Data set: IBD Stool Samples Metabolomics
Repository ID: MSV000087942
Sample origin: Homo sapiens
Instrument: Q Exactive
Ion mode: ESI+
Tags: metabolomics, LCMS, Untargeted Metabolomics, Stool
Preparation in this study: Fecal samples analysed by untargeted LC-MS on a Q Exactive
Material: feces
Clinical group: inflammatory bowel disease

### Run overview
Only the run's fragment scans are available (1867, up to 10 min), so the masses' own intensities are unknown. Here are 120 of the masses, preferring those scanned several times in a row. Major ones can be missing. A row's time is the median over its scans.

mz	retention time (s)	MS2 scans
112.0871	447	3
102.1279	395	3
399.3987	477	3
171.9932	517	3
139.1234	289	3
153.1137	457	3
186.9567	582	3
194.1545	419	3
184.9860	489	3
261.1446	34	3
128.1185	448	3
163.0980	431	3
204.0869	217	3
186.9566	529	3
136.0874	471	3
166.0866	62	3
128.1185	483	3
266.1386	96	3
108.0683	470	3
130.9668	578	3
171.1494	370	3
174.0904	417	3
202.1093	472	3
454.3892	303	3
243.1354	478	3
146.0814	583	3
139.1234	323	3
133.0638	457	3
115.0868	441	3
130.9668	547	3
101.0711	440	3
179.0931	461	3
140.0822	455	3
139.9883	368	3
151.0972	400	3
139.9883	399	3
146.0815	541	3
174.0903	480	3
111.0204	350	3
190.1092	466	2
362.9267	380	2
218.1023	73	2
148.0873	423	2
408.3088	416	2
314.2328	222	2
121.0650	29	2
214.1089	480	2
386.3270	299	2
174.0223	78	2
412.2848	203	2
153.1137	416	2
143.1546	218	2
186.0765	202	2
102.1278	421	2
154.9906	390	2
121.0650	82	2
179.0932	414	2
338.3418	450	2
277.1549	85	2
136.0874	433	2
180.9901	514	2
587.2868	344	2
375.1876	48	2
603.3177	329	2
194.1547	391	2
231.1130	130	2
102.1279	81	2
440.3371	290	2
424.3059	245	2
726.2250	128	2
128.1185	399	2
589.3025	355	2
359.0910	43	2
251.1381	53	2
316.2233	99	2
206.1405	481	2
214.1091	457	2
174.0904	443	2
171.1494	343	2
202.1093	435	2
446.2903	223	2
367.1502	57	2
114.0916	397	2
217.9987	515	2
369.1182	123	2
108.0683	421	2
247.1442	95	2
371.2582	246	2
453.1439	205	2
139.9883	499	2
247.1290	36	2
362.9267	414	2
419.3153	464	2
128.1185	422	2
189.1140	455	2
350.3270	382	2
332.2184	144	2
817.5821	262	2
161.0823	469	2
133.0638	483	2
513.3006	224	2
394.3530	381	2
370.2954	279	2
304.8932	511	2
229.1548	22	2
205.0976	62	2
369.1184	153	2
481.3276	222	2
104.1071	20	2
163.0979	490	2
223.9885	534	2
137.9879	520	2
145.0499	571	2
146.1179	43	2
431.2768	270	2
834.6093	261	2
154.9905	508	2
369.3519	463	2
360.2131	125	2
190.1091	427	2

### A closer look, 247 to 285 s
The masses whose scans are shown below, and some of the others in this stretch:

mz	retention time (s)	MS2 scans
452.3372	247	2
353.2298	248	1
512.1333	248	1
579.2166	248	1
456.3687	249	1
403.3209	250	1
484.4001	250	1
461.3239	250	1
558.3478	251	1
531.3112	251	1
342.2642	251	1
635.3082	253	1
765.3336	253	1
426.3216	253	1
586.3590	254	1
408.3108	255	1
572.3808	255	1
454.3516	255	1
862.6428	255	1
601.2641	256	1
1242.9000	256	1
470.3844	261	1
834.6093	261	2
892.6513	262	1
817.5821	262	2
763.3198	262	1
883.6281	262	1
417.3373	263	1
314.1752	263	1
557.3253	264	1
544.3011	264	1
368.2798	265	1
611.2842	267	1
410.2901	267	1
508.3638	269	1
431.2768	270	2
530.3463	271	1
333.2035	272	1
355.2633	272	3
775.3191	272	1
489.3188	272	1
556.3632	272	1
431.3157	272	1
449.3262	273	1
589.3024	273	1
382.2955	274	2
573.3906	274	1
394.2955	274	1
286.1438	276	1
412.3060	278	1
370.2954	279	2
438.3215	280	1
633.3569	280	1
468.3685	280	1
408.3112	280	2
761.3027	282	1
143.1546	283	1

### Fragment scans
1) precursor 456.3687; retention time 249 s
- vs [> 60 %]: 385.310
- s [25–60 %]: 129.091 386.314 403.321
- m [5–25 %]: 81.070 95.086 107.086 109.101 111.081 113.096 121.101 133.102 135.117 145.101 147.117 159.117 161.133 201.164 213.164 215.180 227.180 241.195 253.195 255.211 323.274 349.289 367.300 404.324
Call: Tentatively CC(O)C(O)CCC(C)C1CCC2C3C(O)CC4CC(O)CCC4(C)C3CC(O)C12C or a related isomer (C26H46O5, [M+NH4]+). Class: Steroids and steroid derivatives.
Candidates for C26H46O5 [M+NH4]+, with the chance of each: 22% CC(O)C(O)CCC(C)C1CCC2C3C(O)CC4CC(O)CCC4(C)C3CC(O)C12C; 13% CC(CCC(O)CCO)C1CCC2C3C(O)CC4CC(O)CCC4(C)C3CC(O)C12C; 65% something else
Assigned peaks: 81.070: C6H9+; 95.086: C7H11+; 107.086: C8H11+; 109.101: C8H13+; 111.081: C7H11O+; 113.096: C7H13O+; 121.101: C9H13+; 129.091: C7H13O2+; 133.102: C10H13+; 135.117: C10H15+; 145.101: C11H13+; 147.117: C11H15+; 159.117: C12H15+; 161.133: C12H17+; 201.164: C15H21+; 213.164: C16H21+; 215.180: C16H23+; 227.180: C17H23+; 241.195: C18H25+; 323.274: C24H35+; 367.300: C26H39O+; 385.310: C26H41O2+; 403.321: C26H43O3+

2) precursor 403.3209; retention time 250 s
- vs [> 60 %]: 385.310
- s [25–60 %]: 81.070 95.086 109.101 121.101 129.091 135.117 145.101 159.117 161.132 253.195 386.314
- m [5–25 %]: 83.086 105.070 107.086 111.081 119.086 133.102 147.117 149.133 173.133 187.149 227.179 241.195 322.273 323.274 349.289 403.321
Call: Elutes with scan 1, and the two masses fit one molecule, C26H46O5, as [M+NH4]+ there and [M+H-2H2O]+ here. That would make the ion C26H43O3+.
Assigned peaks: 81.070: C6H9+; 83.086: C6H11+; 95.086: C7H11+; 105.070: C8H9+; 107.086: C8H11+; 109.101: C8H13+; 111.081: C7H11O+; 119.086: C9H11+; 121.101: C9H13+; 129.091: C7H13O2+; 133.102: C10H13+; 135.117: C10H15+; 145.101: C11H13+; 147.117: C11H15+; 149.133: C11H17+; 159.117: C12H15+; 161.132: C12H17+; 173.133: C13H17+; 187.149: C14H19+; 227.179: C17H23+; 241.195: C18H25+; 323.274: C24H35+; 349.289: C26H37+; 385.310: C26H41O2+; 403.321: C26H43O3+ (precursor)

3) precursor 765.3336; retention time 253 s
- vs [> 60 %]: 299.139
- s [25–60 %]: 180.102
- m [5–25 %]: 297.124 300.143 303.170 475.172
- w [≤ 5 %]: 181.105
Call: Likely formula C39H48N4O12 ([M+H]+, ion C39H49N4O12+). Class: Tetrapyrroles and derivatives.
Assigned peaks: 180.102: C10H14NO2+; 297.124: C17H17N2O3+; 299.139: C17H19N2O3+; 303.170: C17H23N2O3+; 475.172: C23H27N2O9+

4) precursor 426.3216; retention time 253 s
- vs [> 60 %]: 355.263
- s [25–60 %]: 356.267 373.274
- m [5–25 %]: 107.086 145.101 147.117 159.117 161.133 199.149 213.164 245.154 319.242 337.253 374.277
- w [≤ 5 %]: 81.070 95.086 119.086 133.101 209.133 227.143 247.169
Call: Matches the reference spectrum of cholic acid. Formula C24H40O5, ion [M+NH4]+, structure CC(CCC(=O)O)C1CCC2C3C(O)CC4CC(O)CCC4(C)C3CC(O)C12C. (Lipids and lipid-like molecules > Steroids and steroid derivatives).
Assigned peaks: 81.070: C6H9+; 95.086: C7H11+; 107.086: C8H11+; 119.086: C9H11+; 133.101: C10H13+; 145.101: C11H13+; 147.117: C11H15+; 159.117: C12H15+; 161.133: C12H17+; 199.149: C15H19+; 209.133: C16H17+; 213.164: C16H21+; 227.143: C16H19O+; 337.253: C24H33O+; 355.263: C24H35O2+; 373.274: C24H37O3+

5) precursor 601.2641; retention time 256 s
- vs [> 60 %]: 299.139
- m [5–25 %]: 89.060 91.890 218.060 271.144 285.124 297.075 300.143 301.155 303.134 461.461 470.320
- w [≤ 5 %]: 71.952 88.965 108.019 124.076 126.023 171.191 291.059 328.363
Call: Likely formula C33H36N4O7 ([M+H]+, ion C33H37N4O7+). Class: Tetrapyrroles and derivatives.
Candidates for C33H36N4O7 [M+H]+, with the chance of each: 5% C=CC1=C(C)C(=Cc2[nH]c(Cc3[nH]c(C=C4NC(=O)C(C)=C4C=C)c(C)c3CCC(=O)O)c(CCC(=O)O)c2C)[NH+]([O-])C1=O; 4% C=CC1=C(C)C(=Cc2[nH]c(Cc3[nH]c(C4OC45NC(=O)C(C)=C5C=C)c(C)c3CCC(=O)O)c(CCC(=O)O)c2C)NC1=O; 4% C=CC1=C(C)C(=Cc2[nH]c(Cc3[nH]c(C=C4NC(=O)C(C)=C4C4CO4)c(C)c3CCC(=O)O)c(CCC(=O)O)c2C)NC1=O (in silico); 87% something else
Assigned peaks: 108.019: C4H2N3O+; 124.076: C7H10NO+; 218.060: C15H8NO+; 271.144: C16H19N2O2+; 285.124: C16H17N2O3+; 299.139: C17H19N2O3+; 301.155: C17H21N2O3+; 303.134: C16H19N2O4+

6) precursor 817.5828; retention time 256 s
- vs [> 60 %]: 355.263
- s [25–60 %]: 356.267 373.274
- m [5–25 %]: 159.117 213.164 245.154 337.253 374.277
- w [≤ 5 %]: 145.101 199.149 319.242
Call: Composition C48H81O10+; not identified further. Class: Steroids and steroid derivatives.
Assigned peaks: 145.101: C11H13+; 159.117: C12H15+; 199.149: C15H19+; 213.164: C16H21+; 245.154: C16H21O2+; 319.242: C24H31+; 337.253: C24H33O+; 355.263: C24H35O2+; 373.274: C24H37O3+

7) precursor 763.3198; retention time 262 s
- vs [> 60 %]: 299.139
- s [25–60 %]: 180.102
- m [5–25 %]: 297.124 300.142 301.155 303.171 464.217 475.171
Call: Ion formula probably C39H47N4O12+.
Assigned peaks: 180.102: C10H14NO2+; 297.124: C17H17N2O3+; 299.139: C17H19N2O3+; 301.155: C17H21N2O3+; 303.171: C17H23N2O3+; 464.217: C26H30N3O5+; 475.171: C23H27N2O9+

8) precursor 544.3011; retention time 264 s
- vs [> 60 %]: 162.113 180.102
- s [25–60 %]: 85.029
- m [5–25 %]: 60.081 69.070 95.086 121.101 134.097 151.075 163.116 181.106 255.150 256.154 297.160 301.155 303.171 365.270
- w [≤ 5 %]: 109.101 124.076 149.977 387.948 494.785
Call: Small ions: 162.113 C7H16NO3+, 134.097 C9H12N+, 121.101 C9H13+, 95.086 C7H11+, 85.029 C4H5O2+, 69.070 C5H9+, 60.081 C3H10N+. Possible markers: 85.029 (the acylcarnitine marker). No confident formula. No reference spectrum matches.

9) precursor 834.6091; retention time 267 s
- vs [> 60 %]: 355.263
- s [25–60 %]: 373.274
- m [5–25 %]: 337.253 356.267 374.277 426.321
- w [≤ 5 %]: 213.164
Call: Composition C48H84NO10+; not identified further.
Assigned peaks: 213.164: C16H21+; 337.253: C24H33O+; 355.263: C24H35O2+; 373.274: C24H37O3+; 426.321: C24H44NO5+

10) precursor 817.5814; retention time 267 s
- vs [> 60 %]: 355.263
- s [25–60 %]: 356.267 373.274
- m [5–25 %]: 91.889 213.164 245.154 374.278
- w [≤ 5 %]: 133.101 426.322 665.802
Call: Composition C48H81O10+; not identified further. Class: Steroids and steroid derivatives.
Assigned peaks: 133.101: C10H13+; 213.164: C16H21+; 245.154: C16H21O2+; 355.263: C24H35O2+; 373.274: C24H37O3+

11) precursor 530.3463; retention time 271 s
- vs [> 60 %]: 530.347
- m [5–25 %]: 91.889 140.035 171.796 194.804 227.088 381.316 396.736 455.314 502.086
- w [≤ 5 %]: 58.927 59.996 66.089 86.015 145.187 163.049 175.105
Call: Ion formula probably C29H49NNaO6+. Another ion of the same compound would help confirm this.

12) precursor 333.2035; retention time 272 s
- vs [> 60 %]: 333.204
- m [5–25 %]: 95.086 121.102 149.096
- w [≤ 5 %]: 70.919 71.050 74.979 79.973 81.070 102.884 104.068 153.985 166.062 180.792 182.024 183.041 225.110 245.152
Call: Composition C18H30NaO4+; not identified further. Another ion of the same compound would help confirm this.
Assigned peaks: 71.050: C4H7O+; 81.070: C6H9+; 95.086: C7H11+; 121.102: C9H13+; 149.096: C10H13O+; 166.062: C9H10O3+•; 225.110: C10H18NaO4+; 245.152: C14H22NaO2+; 333.204: C18H30NaO4+ (precursor)

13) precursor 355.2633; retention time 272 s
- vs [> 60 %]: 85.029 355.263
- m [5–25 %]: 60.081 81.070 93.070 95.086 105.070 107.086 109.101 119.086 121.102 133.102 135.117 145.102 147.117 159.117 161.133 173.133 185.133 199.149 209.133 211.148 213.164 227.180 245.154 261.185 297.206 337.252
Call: Composition C24H35O2+; not identified further. Class: Steroids and steroid derivatives. Possibly formed in the source.
Assigned peaks: 81.070: C6H9+; 85.029: C4H5O2+; 93.070: C7H9+; 95.086: C7H11+; 105.070: C8H9+; 107.086: C8H11+; 109.101: C8H13+; 119.086: C9H11+; 121.102: C9H13+; 133.102: C10H13+; 135.117: C10H15+; 145.102: C11H13+; 147.117: C11H15+; 159.117: C12H15+; 161.133: C12H17+; 173.133: C13H17+; 185.133: C14H17+; 199.149: C15H19+; 209.133: C16H17+; 211.148: C16H19+; 213.164: C16H21+; 227.180: C17H23+; 245.154: C16H21O2+; 261.185: C17H25O2+; 337.252: C24H33O+; 355.263: C24H35O2+ (precursor)

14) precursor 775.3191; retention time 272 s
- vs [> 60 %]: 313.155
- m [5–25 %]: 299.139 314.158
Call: Composition C40H47N4O12+; not identified further. Class: Tetrapyrroles and derivatives.
Assigned peaks: 299.139: C17H19N2O3+; 313.155: C18H21N2O3+

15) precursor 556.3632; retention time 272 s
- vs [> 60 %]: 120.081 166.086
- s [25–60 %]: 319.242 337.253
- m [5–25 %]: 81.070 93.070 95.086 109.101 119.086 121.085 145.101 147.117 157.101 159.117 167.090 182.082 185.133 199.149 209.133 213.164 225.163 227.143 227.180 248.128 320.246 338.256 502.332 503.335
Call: Putatively Phe-CA (C33H49NO6, [M+H]+): CC(CCC(=O)NC(Cc1ccccc1)C(=O)O)C1CCC2C3C(O)CC4CC(O)CCC4(C)C3CC(O)C12C The spectrum does not separate it from Phe-gMCA (CC(CCC(=O)NC(Cc1ccccc1)C(=O)O)C1CCC2C3C(O)C(O)C4CC(O)CCC4(C)C3CCC12C).
Assigned peaks: 95.086: C7H11+; 119.086: C9H11+; 120.081: C8H10N+; 145.101: C11H13+; 147.117: C11H15+; 157.101: C12H13+; 159.117: C12H15+; 166.086: C9H12NO2+; 185.133: C14H17+; 199.149: C15H19+; 209.133: C16H17+; 213.164: C16H21+; 225.163: C17H21+; 227.143: C16H19O+; 227.180: C17H23+; 248.128: C14H18NO3+; 319.242: C24H31+; 337.253: C24H33O+; 502.332: C33H44NO3+

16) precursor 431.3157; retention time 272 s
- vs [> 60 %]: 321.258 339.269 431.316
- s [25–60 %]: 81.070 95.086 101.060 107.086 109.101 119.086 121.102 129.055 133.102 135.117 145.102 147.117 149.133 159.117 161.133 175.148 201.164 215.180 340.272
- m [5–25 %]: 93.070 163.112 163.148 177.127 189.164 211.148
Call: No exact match. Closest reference: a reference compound, CCOC(=O)CCC(C)C1CCC2C3CCC4CC(O)CCC4(C)C3CC(O)C12C ([M+H-H2O]+ 403.3207), shifted by +27.9949 (+CO). Ion formula C27H43O4+. Treat the relationship as a lead only.
Assigned peaks: 81.070: C6H9+; 93.070: C7H9+; 95.086: C7H11+; 101.060: C5H9O2+; 107.086: C8H11+; 109.101: C8H13+; 119.086: C9H11+; 121.102: C9H13+; 129.055: C6H9O3+; 133.102: C10H13+; 135.117: C10H15+; 145.102: C11H13+; 147.117: C11H15+; 149.133: C11H17+; 159.117: C12H15+; 161.133: C12H17+; 163.112: C11H15O+; 163.148: C12H19+; 175.148: C13H19+; 177.127: C12H17O+; 189.164: C14H21+; 201.164: C15H21+; 211.148: C16H19+; 215.180: C16H23+; 321.258: C24H33+; 339.269: C24H35O+; 431.316: C27H43O4+ (precursor)

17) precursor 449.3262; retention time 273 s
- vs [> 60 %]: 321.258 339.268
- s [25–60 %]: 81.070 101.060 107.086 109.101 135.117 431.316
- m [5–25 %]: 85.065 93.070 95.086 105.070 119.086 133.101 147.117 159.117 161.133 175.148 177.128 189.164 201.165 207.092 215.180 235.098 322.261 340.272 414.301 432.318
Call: Composition C27H45O5+; not identified further. Class: Steroids and steroid derivatives.
Assigned peaks: 81.070: C6H9+; 85.065: C5H9O+; 93.070: C7H9+; 95.086: C7H11+; 101.060: C5H9O2+; 105.070: C8H9+; 107.086: C8H11+; 109.101: C8H13+; 119.086: C9H11+; 133.101: C10H13+; 135.117: C10H15+; 147.117: C11H15+; 159.117: C12H15+; 161.133: C12H17+; 175.148: C13H19+; 177.128: C12H17O+; 189.164: C14H21+; 201.165: C15H21+; 215.180: C16H23+; 321.258: C24H33+; 339.268: C24H35O+; 431.316: C27H43O4+

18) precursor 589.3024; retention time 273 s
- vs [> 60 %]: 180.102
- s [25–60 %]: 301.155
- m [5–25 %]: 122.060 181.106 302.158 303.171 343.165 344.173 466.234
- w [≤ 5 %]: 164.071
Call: Likely formula C33H40N4O6 ([M+H]+, ion C33H41N4O6+). Class: Tetrapyrroles and derivatives.
Candidates for C33H40N4O6 [M+H]+, with the chance of each: 40% C=CC1=C(C)C(Cc2[nH]c(Cc3[nH]c(CC4NC(=O)C(C)=C4C=C)c(C)c3CCC(=O)O)c(CCC(=O)O)c2C)NC1=O; 3% C=CC1=C(C)C(Cc2[nH]c(Cc3[nH]c(CC4NC(=O)C(C=C)=C4C)c(C)c3CCC(=O)O)c(CCC(=O)O)c2C)NC1=O (in silico); 57% something else
Assigned peaks: 122.060: C7H8NO+; 164.071: C9H10NO2+; 180.102: C10H14NO2+; 301.155: C17H21N2O3+; 303.171: C17H23N2O3+; 343.165: C19H23N2O4+; 466.234: C26H32N3O5+

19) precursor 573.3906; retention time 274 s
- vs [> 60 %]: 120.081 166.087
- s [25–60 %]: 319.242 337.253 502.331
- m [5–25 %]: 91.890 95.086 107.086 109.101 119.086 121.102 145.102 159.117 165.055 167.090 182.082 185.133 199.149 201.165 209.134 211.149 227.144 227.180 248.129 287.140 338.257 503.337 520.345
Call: Elutes with scan 15, and the two masses fit one molecule, C33H49NO6, as [M+H]+ there and [M+NH4]+ here. Formula C33H49NO6, ion [M+NH4]+. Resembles Phe-CA (CC(CCC(=O)NC(Cc1ccccc1)C(=O)O)C1CCC2C3C(O)CC4CC(O)CCC4(C)C3CC(O)C12C) but not peak for peak; possibly an isomer.
Assigned peaks: 95.086: C7H11+; 107.086: C8H11+; 119.086: C9H11+; 120.081: C8H10N+; 121.102: C9H13+; 145.102: C11H13+; 159.117: C12H15+; 166.087: C9H12NO2+; 185.133: C14H17+; 199.149: C15H19+; 201.165: C15H21+; 209.134: C16H17+; 211.149: C16H19+; 227.144: C16H19O+; 227.180: C17H23+; 248.129: C14H18NO3+; 319.242: C24H31+; 337.253: C24H33O+; 502.331: C33H44NO3+

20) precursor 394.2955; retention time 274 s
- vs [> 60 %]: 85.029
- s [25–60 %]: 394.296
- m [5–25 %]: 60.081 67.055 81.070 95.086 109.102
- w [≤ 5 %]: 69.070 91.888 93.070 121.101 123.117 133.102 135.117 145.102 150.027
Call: Composition C23H40NO4+; not identified further. Class: Fatty Acyls.
Assigned peaks: 60.081: C3H10N+; 67.055: C5H7+; 69.070: C5H9+; 81.070: C6H9+; 85.029: C4H5O2+; 93.070: C7H9+; 95.086: C7H11+; 109.102: C8H13+; 121.101: C9H13+; 123.117: C9H15+; 133.102: C10H13+; 135.117: C10H15+; 145.102: C11H13+; 394.296: C23H40NO4+ (precursor)

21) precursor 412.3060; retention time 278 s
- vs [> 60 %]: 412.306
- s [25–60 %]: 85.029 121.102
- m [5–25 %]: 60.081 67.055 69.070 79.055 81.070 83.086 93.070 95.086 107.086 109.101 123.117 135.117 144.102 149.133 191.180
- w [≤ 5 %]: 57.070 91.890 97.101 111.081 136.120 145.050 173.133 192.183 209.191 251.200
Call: acylcarnitine; CAR 16:2;O; C23H41NO5; [M+H]+.
Assigned peaks: 57.070: C4H9+; 60.081: C3H10N+; 67.055: C5H7+; 69.070: C5H9+; 79.055: C6H7+; 81.070: C6H9+; 83.086: C6H11+; 85.029: C4H5O2+; 93.070: C7H9+; 95.086: C7H11+; 97.101: C7H13+; 107.086: C8H11+; 109.101: C8H13+; 111.081: C7H11O+; 121.102: C9H13+; 123.117: C9H15+; 135.117: C10H15+; 144.102: C7H14NO2+; 145.050: C6H9O4+; 149.133: C11H17+; 173.133: C13H17+; 191.180: C14H23+; 209.191: C14H25O+; 251.200: C16H27O2+; 412.306: C23H42NO5+ (precursor)

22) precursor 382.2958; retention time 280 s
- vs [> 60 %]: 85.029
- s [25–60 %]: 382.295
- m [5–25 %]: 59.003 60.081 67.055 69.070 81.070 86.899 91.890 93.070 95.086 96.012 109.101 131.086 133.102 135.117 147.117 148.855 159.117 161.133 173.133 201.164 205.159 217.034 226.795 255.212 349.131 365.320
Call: Composition C22H40NO4+; not identified further.
Assigned peaks: 60.081: C3H10N+; 67.055: C5H7+; 69.070: C5H9+; 81.070: C6H9+; 85.029: C4H5O2+; 93.070: C7H9+; 95.086: C7H11+; 109.101: C8H13+; 131.086: C10H11+; 133.102: C10H13+; 135.117: C10H15+; 147.117: C11H15+; 159.117: C12H15+; 161.133: C12H17+; 173.133: C13H17+; 201.164: C15H21+; 205.159: C14H21O+; 255.212: C19H27+; 382.295: C22H40NO4+ (precursor)

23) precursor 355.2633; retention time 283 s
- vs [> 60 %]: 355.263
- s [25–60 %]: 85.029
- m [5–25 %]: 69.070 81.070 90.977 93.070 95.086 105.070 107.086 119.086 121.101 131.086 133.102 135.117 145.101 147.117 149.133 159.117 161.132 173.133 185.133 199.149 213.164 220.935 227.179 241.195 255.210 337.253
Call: Composition C24H35O2+; not identified further. Class: Steroids and steroid derivatives. Possibly formed in the source.
Assigned peaks: 69.070: C5H9+; 81.070: C6H9+; 85.029: C4H5O2+; 93.070: C7H9+; 95.086: C7H11+; 105.070: C8H9+; 107.086: C8H11+; 119.086: C9H11+; 121.101: C9H13+; 131.086: C10H11+; 133.102: C10H13+; 135.117: C10H15+; 145.101: C11H13+; 147.117: C11H15+; 149.133: C11H17+; 159.117: C12H15+; 161.132: C12H17+; 173.133: C13H17+; 185.133: C14H17+; 199.149: C15H19+; 213.164: C16H21+; 227.179: C17H23+; 241.195: C18H25+; 337.253: C24H33O+; 355.263: C24H35O2+ (precursor)

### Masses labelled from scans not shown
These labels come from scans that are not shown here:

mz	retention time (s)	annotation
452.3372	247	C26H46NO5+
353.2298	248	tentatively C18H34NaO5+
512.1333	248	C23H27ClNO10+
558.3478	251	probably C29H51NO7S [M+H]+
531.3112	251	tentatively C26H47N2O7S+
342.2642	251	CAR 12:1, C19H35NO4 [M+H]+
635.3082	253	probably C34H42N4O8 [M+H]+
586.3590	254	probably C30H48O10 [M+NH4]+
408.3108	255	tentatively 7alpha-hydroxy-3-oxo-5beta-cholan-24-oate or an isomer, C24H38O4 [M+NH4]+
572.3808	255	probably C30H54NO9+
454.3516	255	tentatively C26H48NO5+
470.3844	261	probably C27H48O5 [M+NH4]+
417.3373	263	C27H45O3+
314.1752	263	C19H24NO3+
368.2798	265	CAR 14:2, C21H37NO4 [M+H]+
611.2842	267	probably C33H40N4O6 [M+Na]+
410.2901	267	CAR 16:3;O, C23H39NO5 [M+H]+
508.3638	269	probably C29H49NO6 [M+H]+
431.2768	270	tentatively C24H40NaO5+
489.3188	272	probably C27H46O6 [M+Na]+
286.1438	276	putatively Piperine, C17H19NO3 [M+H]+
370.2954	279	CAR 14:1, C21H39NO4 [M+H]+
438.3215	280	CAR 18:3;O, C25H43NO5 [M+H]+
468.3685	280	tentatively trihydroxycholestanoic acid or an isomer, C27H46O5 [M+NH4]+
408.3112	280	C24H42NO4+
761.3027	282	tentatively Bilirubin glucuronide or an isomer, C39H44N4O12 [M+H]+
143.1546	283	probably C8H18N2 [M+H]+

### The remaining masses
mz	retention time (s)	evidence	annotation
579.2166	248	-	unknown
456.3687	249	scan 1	tentatively CC(O)C(O)CCC(C)C1CCC2C3C(O)CC4CC(O)CCC4(C)C3CC(O)C12C or an isomer, C26H46O5 [M+NH4]+
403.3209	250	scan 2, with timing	probably [M+H-2H2O]+ of the molecule that gives 456.3687 (C26H46O5)
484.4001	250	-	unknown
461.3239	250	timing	probably [M+Na]+ of the molecule that gives 456.3687 (C26H46O5)
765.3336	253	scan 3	probably C39H48N4O12 [M+H]+
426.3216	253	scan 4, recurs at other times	putatively cholic acid, C24H40O5 [M+NH4]+ (perhaps background, or a peak's tail)
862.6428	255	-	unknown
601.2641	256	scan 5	probably C33H36N4O7 [M+H]+
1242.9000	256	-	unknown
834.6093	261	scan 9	C48H84NO10+
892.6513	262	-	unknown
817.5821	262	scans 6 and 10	C48H81O10+
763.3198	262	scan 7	tentatively C39H47N4O12+
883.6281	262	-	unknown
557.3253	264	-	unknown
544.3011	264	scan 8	unknown
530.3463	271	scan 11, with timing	probably [M+Na]+ of the molecule that gives 508.3638 (C29H49NO6)
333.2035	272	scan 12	probably C18H30NaO4+
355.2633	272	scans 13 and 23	C24H35O2+
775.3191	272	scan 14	C40H47N4O12+
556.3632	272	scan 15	putatively Phe-CA or an isomer, C33H49NO6 [M+H]+
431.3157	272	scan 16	C27H43O4+
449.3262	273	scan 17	C27H45O5+
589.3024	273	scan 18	probably C33H40N4O6 [M+H]+
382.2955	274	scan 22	C22H40NO4+
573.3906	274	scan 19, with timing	probably [M+NH4]+ of the molecule that gives 556.3632 (putatively Phe-CA or an isomer)
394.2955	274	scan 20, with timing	probably [M+H-H2O]+ of the molecule that gives 412.3060 (CAR 16:2;O)
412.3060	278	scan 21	CAR 16:2;O, C23H41NO5 [M+H]+
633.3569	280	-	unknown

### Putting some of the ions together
- At 249 s, 3 masses probably come from one molecule, tentatively CC(O)C(O)CCC(C)C1CCC2C3C(O)CC4CC(O)CCC4(C)C3CC(O)C12C or an isomer (C26H46O5): 456.3687 [M+NH4]+, 461.3239 [M+Na]+ and 403.3209 [M+H-2H2O]+.
- At 269 s, 2 masses probably come from one molecule, C29H49NO6: 508.3638 [M+H]+ and 530.3463 [M+Na]+.
- At 272 s, 2 masses probably come from one molecule, putatively Phe-CA or an isomer (C33H49NO6): 556.3632 [M+H]+ and 573.3906 [M+NH4]+.
- At 278 s, 2 masses probably come from one molecule, CAR 16:2;O (C23H41NO5): 412.3060 [M+H]+ and 394.2955 [M+H-H2O]+.